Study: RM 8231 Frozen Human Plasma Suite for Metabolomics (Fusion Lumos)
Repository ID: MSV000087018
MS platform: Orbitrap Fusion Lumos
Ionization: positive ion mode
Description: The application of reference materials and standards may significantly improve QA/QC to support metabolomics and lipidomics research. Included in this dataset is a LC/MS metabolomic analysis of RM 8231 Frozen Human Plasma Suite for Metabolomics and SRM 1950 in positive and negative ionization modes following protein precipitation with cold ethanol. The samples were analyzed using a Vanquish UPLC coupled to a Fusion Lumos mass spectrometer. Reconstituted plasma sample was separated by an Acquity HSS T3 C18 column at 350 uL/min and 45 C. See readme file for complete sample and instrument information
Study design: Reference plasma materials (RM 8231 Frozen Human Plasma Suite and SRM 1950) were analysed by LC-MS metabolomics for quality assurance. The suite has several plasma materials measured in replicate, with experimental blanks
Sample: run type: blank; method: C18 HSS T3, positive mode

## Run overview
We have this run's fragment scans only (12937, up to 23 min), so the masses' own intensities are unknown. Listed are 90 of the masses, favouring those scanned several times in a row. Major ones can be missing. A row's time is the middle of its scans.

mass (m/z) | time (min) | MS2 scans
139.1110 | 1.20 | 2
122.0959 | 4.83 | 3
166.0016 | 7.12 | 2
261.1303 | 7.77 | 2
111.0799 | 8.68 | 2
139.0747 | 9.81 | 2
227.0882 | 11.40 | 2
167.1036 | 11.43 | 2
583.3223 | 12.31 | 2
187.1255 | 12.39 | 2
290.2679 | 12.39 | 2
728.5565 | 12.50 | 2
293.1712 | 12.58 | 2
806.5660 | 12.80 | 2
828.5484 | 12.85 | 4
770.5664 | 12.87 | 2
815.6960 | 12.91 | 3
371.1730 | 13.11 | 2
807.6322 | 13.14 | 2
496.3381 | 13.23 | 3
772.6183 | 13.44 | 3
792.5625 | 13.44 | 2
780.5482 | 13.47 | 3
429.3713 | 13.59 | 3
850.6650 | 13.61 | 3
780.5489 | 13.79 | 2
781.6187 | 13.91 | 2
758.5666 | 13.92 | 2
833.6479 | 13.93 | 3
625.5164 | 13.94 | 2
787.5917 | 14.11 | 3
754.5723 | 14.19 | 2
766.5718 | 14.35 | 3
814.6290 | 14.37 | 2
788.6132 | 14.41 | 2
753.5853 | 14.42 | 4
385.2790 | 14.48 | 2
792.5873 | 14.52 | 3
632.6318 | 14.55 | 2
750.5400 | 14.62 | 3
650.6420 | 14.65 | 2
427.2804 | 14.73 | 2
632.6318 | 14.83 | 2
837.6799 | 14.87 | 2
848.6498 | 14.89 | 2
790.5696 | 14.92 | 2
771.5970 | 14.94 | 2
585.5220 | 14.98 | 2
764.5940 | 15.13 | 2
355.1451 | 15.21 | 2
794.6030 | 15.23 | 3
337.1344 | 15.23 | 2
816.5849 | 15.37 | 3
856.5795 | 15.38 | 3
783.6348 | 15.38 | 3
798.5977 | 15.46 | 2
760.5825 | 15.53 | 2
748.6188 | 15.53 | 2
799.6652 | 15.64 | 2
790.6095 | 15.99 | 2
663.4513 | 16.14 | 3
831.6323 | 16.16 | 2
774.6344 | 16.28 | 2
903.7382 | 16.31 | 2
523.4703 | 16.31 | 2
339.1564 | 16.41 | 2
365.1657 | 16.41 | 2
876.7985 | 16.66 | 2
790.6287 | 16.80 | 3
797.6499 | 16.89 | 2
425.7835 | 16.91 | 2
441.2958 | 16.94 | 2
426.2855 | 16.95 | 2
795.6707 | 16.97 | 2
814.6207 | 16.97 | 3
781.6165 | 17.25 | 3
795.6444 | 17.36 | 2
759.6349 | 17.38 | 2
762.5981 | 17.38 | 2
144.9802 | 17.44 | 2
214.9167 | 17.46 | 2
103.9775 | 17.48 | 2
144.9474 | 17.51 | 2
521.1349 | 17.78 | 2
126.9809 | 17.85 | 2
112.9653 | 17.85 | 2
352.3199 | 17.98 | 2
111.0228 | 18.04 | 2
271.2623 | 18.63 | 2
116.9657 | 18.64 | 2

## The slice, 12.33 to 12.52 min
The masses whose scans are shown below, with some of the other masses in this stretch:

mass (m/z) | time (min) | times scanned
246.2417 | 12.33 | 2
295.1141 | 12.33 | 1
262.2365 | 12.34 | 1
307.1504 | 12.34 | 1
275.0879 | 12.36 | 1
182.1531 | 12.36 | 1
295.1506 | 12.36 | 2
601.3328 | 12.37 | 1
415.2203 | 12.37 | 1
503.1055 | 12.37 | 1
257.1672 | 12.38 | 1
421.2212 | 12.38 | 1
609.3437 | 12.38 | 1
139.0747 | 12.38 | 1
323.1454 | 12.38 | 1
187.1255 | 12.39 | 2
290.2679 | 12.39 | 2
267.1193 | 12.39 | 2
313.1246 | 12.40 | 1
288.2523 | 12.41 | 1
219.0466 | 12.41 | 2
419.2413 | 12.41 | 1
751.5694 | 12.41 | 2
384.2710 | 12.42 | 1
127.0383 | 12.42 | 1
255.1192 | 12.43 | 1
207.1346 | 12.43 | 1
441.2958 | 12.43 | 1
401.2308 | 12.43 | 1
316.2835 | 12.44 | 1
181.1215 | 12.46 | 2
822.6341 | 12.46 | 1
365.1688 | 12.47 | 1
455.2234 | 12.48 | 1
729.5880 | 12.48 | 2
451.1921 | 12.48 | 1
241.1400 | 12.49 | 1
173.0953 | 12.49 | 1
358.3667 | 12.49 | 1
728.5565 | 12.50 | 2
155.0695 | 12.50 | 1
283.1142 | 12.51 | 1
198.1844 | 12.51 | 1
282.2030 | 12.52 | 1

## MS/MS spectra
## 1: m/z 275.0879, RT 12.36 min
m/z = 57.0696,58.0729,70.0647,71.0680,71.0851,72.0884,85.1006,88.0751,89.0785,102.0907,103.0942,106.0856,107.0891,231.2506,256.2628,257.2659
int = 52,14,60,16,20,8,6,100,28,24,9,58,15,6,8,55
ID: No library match. No formula scored well. Small ions: 106.0856 C4H12NO2+, 102.0907 C5H12NO+, 88.0751 C4H10NO+, 85.1006 C6H13+, 71.0851 C5H11+, 70.0647 C4H8N+, 57.0696 C4H9+. Commonly read as 70.0647 (proline immonium), though other structures fit.

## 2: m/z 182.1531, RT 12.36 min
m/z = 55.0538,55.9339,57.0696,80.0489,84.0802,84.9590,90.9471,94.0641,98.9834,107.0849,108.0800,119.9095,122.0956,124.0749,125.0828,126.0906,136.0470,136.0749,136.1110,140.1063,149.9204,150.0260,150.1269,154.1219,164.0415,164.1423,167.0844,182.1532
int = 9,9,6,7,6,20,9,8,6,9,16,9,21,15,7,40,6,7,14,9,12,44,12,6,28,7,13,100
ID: Ion formula probably C11H20NO+. The call may need more than this one scan. Confidence 0.78.
Assigned peaks:
- 182.1532 = precursor
- 164.1423 = C11H18N+ (loss of H2O)
- 154.1219 = C9H16NO+ (loss of C2H4)
- 150.1269 = C10H16N+ (loss of CH4O)
- 140.1063 = C8H14NO+ (loss of C3H6)
- 136.1110 = C9H14N+ (loss of C2H6O)
- 126.0906 = C7H12NO+ (loss of C4H8)
- 124.0749 = C7H10NO+ (loss of C4H10)
- 122.0956 = C8H12N+ (loss of C3H8O)
- 108.0800 = C7H10N+ (loss of C4H10O)
- 107.0849 = C8H11+ (loss of C3H9NO)
- 94.0641 = C6H8N+ (loss of C5H12O)
- 84.0802 = C5H10N+ (loss of C6H10O)
- 80.0489 = C5H6N+
- 57.0696 = C4H9+
- 55.0538 = C4H7+

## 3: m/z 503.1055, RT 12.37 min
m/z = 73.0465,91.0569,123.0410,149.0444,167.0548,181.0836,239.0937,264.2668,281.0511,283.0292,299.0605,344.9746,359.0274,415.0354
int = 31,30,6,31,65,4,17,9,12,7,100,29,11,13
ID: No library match. No formula scored well. Small ions: 167.0548 C6H7N4O2+, 149.0444 C6H5N4O+.

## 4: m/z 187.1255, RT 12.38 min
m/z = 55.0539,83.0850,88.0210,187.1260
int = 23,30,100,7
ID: [M+H]+ of C9H18N2S, probably 3-cyclohexyl-1,1-dimethylthiourea, CN(C)C(=S)NC1CCCCC1. Confidence 0.77.
Assigned peaks:
- 187.1260 = precursor
- 88.0210 = C3H6NS+ (loss of C6H13N)
- 83.0850 = C6H11+ (piece *C1CCCCC1)
- 55.0539 = C4H7+
Ranked candidates for C9H18N2S [M+H]+:
- 3-cyclohexyl-1,1-dimethylthiourea, CN(C)C(=S)NC1CCCCC1 (0.77)
- none of these (0.23)

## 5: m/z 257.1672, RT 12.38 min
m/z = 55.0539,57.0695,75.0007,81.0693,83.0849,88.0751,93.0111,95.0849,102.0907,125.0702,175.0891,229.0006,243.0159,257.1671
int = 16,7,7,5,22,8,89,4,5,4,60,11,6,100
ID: C13H25N2OS+; most likely C13H24N2OS as [M+H]+. No structure assigned. Confidence 0.92.
Assigned peaks:
- 257.1671 = precursor
- 175.0891 = C7H15N2OS+ (loss of C6H10)
- 125.0702 = C6H9N2O+
- 102.0907 = C5H12NO+
- 95.0849 = C7H11+
- 88.0751 = C4H10NO+
- 83.0849 = C6H11+
- 81.0693 = C6H9+
- 57.0695 = C4H9+
- 55.0539 = C4H7+

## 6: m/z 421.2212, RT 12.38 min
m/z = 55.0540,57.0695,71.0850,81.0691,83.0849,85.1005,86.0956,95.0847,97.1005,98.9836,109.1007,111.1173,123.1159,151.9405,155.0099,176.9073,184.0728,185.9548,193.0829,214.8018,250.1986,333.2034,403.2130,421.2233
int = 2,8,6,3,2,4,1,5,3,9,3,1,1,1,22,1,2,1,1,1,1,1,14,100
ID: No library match. No formula scored well. Small ions: 123.1159 C9H15+, 109.1007 C8H13+, 97.1005 C7H13+, 95.0847 C7H11+, 85.1005 C6H13+, 83.0849 C6H11+, 81.0691 C6H9+, 71.0850 C5H11+, 57.0695 C4H9+, 55.0540 C4H7+.

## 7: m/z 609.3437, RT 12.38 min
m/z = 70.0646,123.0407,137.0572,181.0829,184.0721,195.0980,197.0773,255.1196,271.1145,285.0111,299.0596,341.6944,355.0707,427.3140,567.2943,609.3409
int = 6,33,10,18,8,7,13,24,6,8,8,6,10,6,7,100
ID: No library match. No formula scored well. Precursor loses C3H6 to 567.2943. Small ions: 70.0646 C4H8N+. Commonly read as 70.0646 (proline immonium), though other structures fit.

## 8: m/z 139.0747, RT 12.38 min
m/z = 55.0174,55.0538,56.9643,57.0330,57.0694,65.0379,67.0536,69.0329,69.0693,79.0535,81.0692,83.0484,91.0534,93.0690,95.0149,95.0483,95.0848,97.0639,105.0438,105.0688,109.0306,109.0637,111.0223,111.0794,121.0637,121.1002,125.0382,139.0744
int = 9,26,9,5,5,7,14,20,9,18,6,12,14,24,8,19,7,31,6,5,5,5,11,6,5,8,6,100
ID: C8H11O2+; most likely C8H10O2 as [M+H]+. No structure assigned. Confidence 0.91.
Assigned peaks:
- 139.0744 = precursor
- 121.0637 = C8H9O+ (loss of H2O)
- 111.0794 = C7H11O+ (loss of CO)
- 109.0637 = C7H9O+ (loss of CH2O)
- 97.0639 = C6H9O+ (loss of C2H2O)
- 95.0848 = C7H11+ (loss of CO2)
- 95.0483 = C6H7O+ (loss of C2H4O)
- 93.0690 = C7H9+ (loss of CH2O2)
- 91.0534 = C7H7+ (loss of CH4O2)
- 83.0484 = C5H7O+ (loss of C3H4O)
- 81.0692 = C6H9+ (loss of C2H2O2)
- 79.0535 = C6H7+ (loss of C2H4O2)
- 69.0693 = C5H9+ (loss of C3H2O2)
- 69.0329 = C4H5O+ (loss of C4H6O)
- 67.0536 = C5H7+ (loss of C3H4O2)
- 65.0379 = C5H5+ (loss of C3H6O2)
- 57.0694 = C4H9+ (loss of C4H2O2)
- 57.0330 = C3H5O+ (loss of C5H6O)
- 55.0538 = C4H7+ (loss of C4H4O2)
- 55.0174 = C3H3O+ (loss of C5H8O)

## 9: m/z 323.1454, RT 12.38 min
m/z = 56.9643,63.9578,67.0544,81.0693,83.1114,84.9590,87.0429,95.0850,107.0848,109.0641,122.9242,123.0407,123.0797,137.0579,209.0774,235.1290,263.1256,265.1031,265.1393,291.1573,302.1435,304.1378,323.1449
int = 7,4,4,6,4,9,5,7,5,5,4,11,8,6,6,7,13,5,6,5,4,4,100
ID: Ion formula probably C15H24NaO6+. Confidence 0.85.
Assigned peaks:
- 323.1449 = precursor
- 265.1393 = C13H22NaO4+ (loss of C2H2O2)
- 265.1031 = C12H18NaO5+ (loss of C3H6O)
- 263.1256 = C15H19O4+
- 235.1290 = C12H20NaO3+ (loss of C3H4O3)
- 209.0774 = C9H14NaO4+
- 137.0579 = C8H9O2+
- 123.0797 = C8H11O+
- 123.0407 = C5H8NaO2+
- 109.0641 = C7H9O+
- 107.0848 = C8H11+
- 95.0850 = C7H11+
- 87.0429 = C4H7O2+
- 81.0693 = C6H9+
- 67.0544 = C5H7+

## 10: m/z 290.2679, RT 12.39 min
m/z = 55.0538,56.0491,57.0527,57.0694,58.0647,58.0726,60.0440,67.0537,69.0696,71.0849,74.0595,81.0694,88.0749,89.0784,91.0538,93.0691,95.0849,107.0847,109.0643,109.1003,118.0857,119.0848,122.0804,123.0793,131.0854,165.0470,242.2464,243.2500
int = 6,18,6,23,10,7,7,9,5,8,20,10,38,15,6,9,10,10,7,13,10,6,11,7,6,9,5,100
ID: Ion formula probably C16H36NO3+. Confidence 0.61.
Assigned peaks:
- 242.2464 = C15H32NO+ (loss of CH4O2)
- 123.0793 = C8H11O+
- 122.0804 = C4H12NO3+
- 119.0848 = C9H11+
- 118.0857 = C5H12NO2+
- 109.1003 = C8H13+
- 109.0643 = C7H9O+
- 107.0847 = C8H11+
- 95.0849 = C7H11+
- 93.0691 = C7H9+
- 91.0538 = C7H7+
- 88.0749 = C4H10NO+
- 81.0694 = C6H9+
- 74.0595 = C3H8NO+
- 71.0849 = C5H11+
- 69.0696 = C5H9+
- 67.0537 = C5H7+
- 60.0440 = C2H6NO+
- 58.0647 = C3H8N+
- 57.0694 = C4H9+
- 56.0491 = C3H6N+
- 55.0538 = C4H7+

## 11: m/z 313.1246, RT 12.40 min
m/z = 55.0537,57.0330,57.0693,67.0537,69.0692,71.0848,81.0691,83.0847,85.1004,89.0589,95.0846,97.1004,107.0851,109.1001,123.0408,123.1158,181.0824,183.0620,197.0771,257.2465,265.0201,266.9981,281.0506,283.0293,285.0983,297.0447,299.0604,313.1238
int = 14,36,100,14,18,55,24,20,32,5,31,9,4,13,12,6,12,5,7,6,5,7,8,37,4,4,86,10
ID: Ion formula probably C13H22NaO7+. This ion alone may not settle the call. Confidence 0.79.
Assigned peaks:
- 313.1238 = precursor
- 197.0771 = C8H14NaO4+
- 183.0620 = C7H12NaO4+
- 181.0824 = C8H14NaO3+
- 123.1158 = C9H15+
- 123.0408 = C5H8NaO2+
- 109.1001 = C8H13+
- 107.0851 = C8H11+
- 97.1004 = C7H13+
- 95.0846 = C7H11+
- 89.0589 = C4H9O2+
- 85.1004 = C6H13+
- 83.0847 = C6H11+
- 81.0691 = C6H9+
- 71.0848 = C5H11+
- 69.0692 = C5H9+
- 67.0537 = C5H7+
- 57.0693 = C4H9+
- 57.0330 = C3H5O+
- 55.0537 = C4H7+

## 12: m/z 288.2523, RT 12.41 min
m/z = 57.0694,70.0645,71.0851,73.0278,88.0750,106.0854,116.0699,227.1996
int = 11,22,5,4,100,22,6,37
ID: Putatively Lauryl diethanolamide (C16H33NO3, [M+H]+): CCCCCCCCCCCC(=O)N(CCO)CCO Chain, branch and double-bond positions are not determined.
Assigned peaks:
- 227.1996 = C14H27O2+ (loss of C2H7NO)
- 106.0854 = C4H12NO2+
- 88.0750 = C4H10NO+
- 71.0851 = C5H11+
- 70.0645 = C4H8N+
- 57.0694 = C4H9+

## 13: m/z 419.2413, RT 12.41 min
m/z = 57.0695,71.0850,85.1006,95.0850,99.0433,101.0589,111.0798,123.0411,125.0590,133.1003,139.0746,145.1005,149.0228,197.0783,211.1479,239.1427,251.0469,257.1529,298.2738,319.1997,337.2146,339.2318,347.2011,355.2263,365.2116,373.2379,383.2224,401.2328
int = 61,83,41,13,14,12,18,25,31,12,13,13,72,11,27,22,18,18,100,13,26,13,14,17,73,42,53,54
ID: Ion formula probably C24H35O6+. The call may need more than this one scan.

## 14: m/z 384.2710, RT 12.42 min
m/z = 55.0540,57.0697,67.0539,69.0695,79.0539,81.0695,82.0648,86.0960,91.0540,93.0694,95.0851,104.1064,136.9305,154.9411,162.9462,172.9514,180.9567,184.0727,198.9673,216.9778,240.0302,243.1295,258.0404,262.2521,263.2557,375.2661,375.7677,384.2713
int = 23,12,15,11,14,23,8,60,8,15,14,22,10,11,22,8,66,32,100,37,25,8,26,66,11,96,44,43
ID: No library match. No formula scored well. Small ions: 104.1064 C5H14NO+, 95.0851 C7H11+, 93.0694 C7H9+, 91.0540 C7H7+, 86.0960 C5H12N+, 82.0648 C5H8N+, 81.0695 C6H9+, 79.0539 C6H7+, 69.0695 C5H9+, 67.0539 C5H7+, 57.0697 C4H9+, 55.0540 C4H7+. Commonly read as 104.1064 (choline), though other structures fit.

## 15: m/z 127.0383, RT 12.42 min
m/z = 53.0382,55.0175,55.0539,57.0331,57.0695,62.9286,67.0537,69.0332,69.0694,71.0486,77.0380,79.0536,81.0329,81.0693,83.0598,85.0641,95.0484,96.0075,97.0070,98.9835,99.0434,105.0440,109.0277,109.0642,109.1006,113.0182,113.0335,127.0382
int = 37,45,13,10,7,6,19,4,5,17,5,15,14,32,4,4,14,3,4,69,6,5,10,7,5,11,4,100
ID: Composition C6H7O3+; not identified further. Confidence 1.00.
Assigned peaks:
- 127.0382 = precursor
- 109.0277 = C6H5O2+ (loss of H2O)
- 99.0434 = C5H7O2+ (loss of CO)
- 81.0329 = C5H5O+ (loss of CH2O2)
- 71.0486 = C4H7O+ (loss of C2O2)
- 69.0332 = C4H5O+ (loss of C2H2O2)
- 57.0331 = C3H5O+ (loss of C3H2O2)
- 55.0539 = C4H7+ (loss of C2O3)
- 55.0175 = C3H3O+ (loss of C3H4O2)
- 53.0382 = C4H5+ (loss of C2H2O3)

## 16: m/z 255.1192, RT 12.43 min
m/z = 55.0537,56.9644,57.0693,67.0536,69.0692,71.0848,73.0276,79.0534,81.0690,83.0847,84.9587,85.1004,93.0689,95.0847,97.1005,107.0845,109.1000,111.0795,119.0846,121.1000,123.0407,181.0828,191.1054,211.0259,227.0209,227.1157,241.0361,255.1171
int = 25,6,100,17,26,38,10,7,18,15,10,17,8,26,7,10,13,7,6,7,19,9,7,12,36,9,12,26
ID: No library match. No formula scored well. Small ions: 119.0846 C9H11+, 111.0795 C7H11O+, 109.1000 C8H13+, 97.1005 C7H13+, 95.0847 C7H11+, 93.0689 C7H9+, 85.1004 C6H13+, 83.0847 C6H11+, 81.0690 C6H9+, 79.0534 C6H7+, 73.0276 C3H5O2+, 71.0848 C5H11+, 69.0692 C5H9+, 67.0536 C5H7+, 57.0693 C4H9+, 55.0537 C4H7+.

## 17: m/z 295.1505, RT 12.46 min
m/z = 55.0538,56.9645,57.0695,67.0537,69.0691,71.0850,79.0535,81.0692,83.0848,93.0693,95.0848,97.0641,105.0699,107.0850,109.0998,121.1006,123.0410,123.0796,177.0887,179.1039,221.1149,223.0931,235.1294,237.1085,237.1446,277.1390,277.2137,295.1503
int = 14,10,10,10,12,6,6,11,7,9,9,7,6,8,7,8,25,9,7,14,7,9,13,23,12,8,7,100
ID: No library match. No formula scored well. Precursor loses H2O to 277.1390, C2H4O2 to 235.1294. Small ions: 123.0796 C8H11O+, 121.1006 C9H13+, 109.0998 C8H13+, 107.0850 C8H11+, 97.0641 C6H9O+, 95.0848 C7H11+, 93.0693 C7H9+, 83.0848 C6H11+, 81.0692 C6H9+, 79.0535 C6H7+, 71.0850 C5H11+, 69.0691 C5H9+, 67.0537 C5H7+, 57.0695 C4H9+, 55.0538 C4H7+.

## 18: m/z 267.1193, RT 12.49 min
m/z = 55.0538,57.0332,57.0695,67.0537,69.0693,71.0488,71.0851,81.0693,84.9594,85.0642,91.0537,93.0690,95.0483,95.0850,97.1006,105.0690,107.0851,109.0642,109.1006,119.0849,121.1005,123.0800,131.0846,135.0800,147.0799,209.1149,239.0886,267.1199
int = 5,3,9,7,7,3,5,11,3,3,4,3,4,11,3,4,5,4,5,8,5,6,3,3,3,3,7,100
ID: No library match. No formula scored well. Small ions: 131.0846 C10H11+, 123.0800 C8H11O+, 121.1005 C9H13+, 109.1006 C8H13+, 109.0642 C7H9O+, 107.0851 C8H11+, 105.0690 C8H9+, 97.1006 C7H13+, 95.0850 C7H11+, 95.0483 C6H7O+, 93.0690 C7H9+, 91.0537 C7H7+, 85.0642 C5H9O+, 81.0693 C6H9+, 71.0851 C5H11+, 71.0488 C4H7O+, 69.0693 C5H9+, 67.0537 C5H7+, 57.0695 C4H9+, 57.0332 C3H5O+, 55.0538 C4H7+. Commonly read as 91.0537 (benzyl or tropylium), though other structures fit.

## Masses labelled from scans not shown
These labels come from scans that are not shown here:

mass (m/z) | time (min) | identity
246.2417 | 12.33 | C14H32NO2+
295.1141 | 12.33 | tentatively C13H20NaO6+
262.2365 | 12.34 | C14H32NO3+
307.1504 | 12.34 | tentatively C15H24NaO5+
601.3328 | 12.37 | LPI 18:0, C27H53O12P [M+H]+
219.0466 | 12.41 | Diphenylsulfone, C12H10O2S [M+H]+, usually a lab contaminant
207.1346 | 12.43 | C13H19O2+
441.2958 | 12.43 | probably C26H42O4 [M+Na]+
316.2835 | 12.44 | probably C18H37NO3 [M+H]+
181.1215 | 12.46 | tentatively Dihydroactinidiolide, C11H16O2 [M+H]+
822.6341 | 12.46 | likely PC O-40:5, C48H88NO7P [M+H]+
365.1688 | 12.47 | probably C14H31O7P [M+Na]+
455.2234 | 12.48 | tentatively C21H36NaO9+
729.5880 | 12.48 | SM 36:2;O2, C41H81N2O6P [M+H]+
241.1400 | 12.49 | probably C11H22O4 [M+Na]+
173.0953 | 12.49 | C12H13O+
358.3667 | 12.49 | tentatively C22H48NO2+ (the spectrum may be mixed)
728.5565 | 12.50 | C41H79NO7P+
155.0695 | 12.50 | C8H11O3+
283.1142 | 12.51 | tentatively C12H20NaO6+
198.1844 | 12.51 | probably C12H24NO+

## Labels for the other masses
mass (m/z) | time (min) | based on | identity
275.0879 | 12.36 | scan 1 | unassigned
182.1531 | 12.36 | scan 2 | tentatively C11H20NO+
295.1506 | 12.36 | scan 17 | unassigned
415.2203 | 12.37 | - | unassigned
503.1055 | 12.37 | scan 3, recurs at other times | unassigned (perhaps background, or a peak's tail)
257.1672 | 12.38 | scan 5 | probably C13H24N2OS [M+H]+
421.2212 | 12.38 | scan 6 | unassigned
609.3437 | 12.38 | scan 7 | unassigned
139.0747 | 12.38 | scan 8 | probably C8H10O2 [M+H]+
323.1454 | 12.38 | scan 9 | tentatively C15H24NaO6+
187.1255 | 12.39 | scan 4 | likely 3-cyclohexyl-1,1-dimethylthiourea, C9H18N2S [M+H]+
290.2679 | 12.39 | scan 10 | tentatively C16H36NO3+
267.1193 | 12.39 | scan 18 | unassigned
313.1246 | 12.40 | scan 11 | tentatively C13H22NaO7+
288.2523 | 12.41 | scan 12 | putatively Lauryl diethanolamide or an isomer, C16H33NO3 [M+H]+, usually a lab contaminant
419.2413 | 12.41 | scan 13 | tentatively C24H35O6+
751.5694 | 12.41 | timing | probably [M+Na]+ of the molecule that gives 729.5880 (SM 36:2;O2)
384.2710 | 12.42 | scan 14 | unassigned
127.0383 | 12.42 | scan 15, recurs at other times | C6H7O3+ (perhaps background, or a peak's tail)
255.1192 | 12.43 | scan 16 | unassigned
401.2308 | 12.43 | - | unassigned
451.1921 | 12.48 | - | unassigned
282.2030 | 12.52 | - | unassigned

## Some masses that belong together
- At 12.48 min, 2 masses probably come from one molecule, SM 36:2;O2 (C41H81N2O6P): 729.5880 [M+H]+ and 751.5694 [M+Na]+.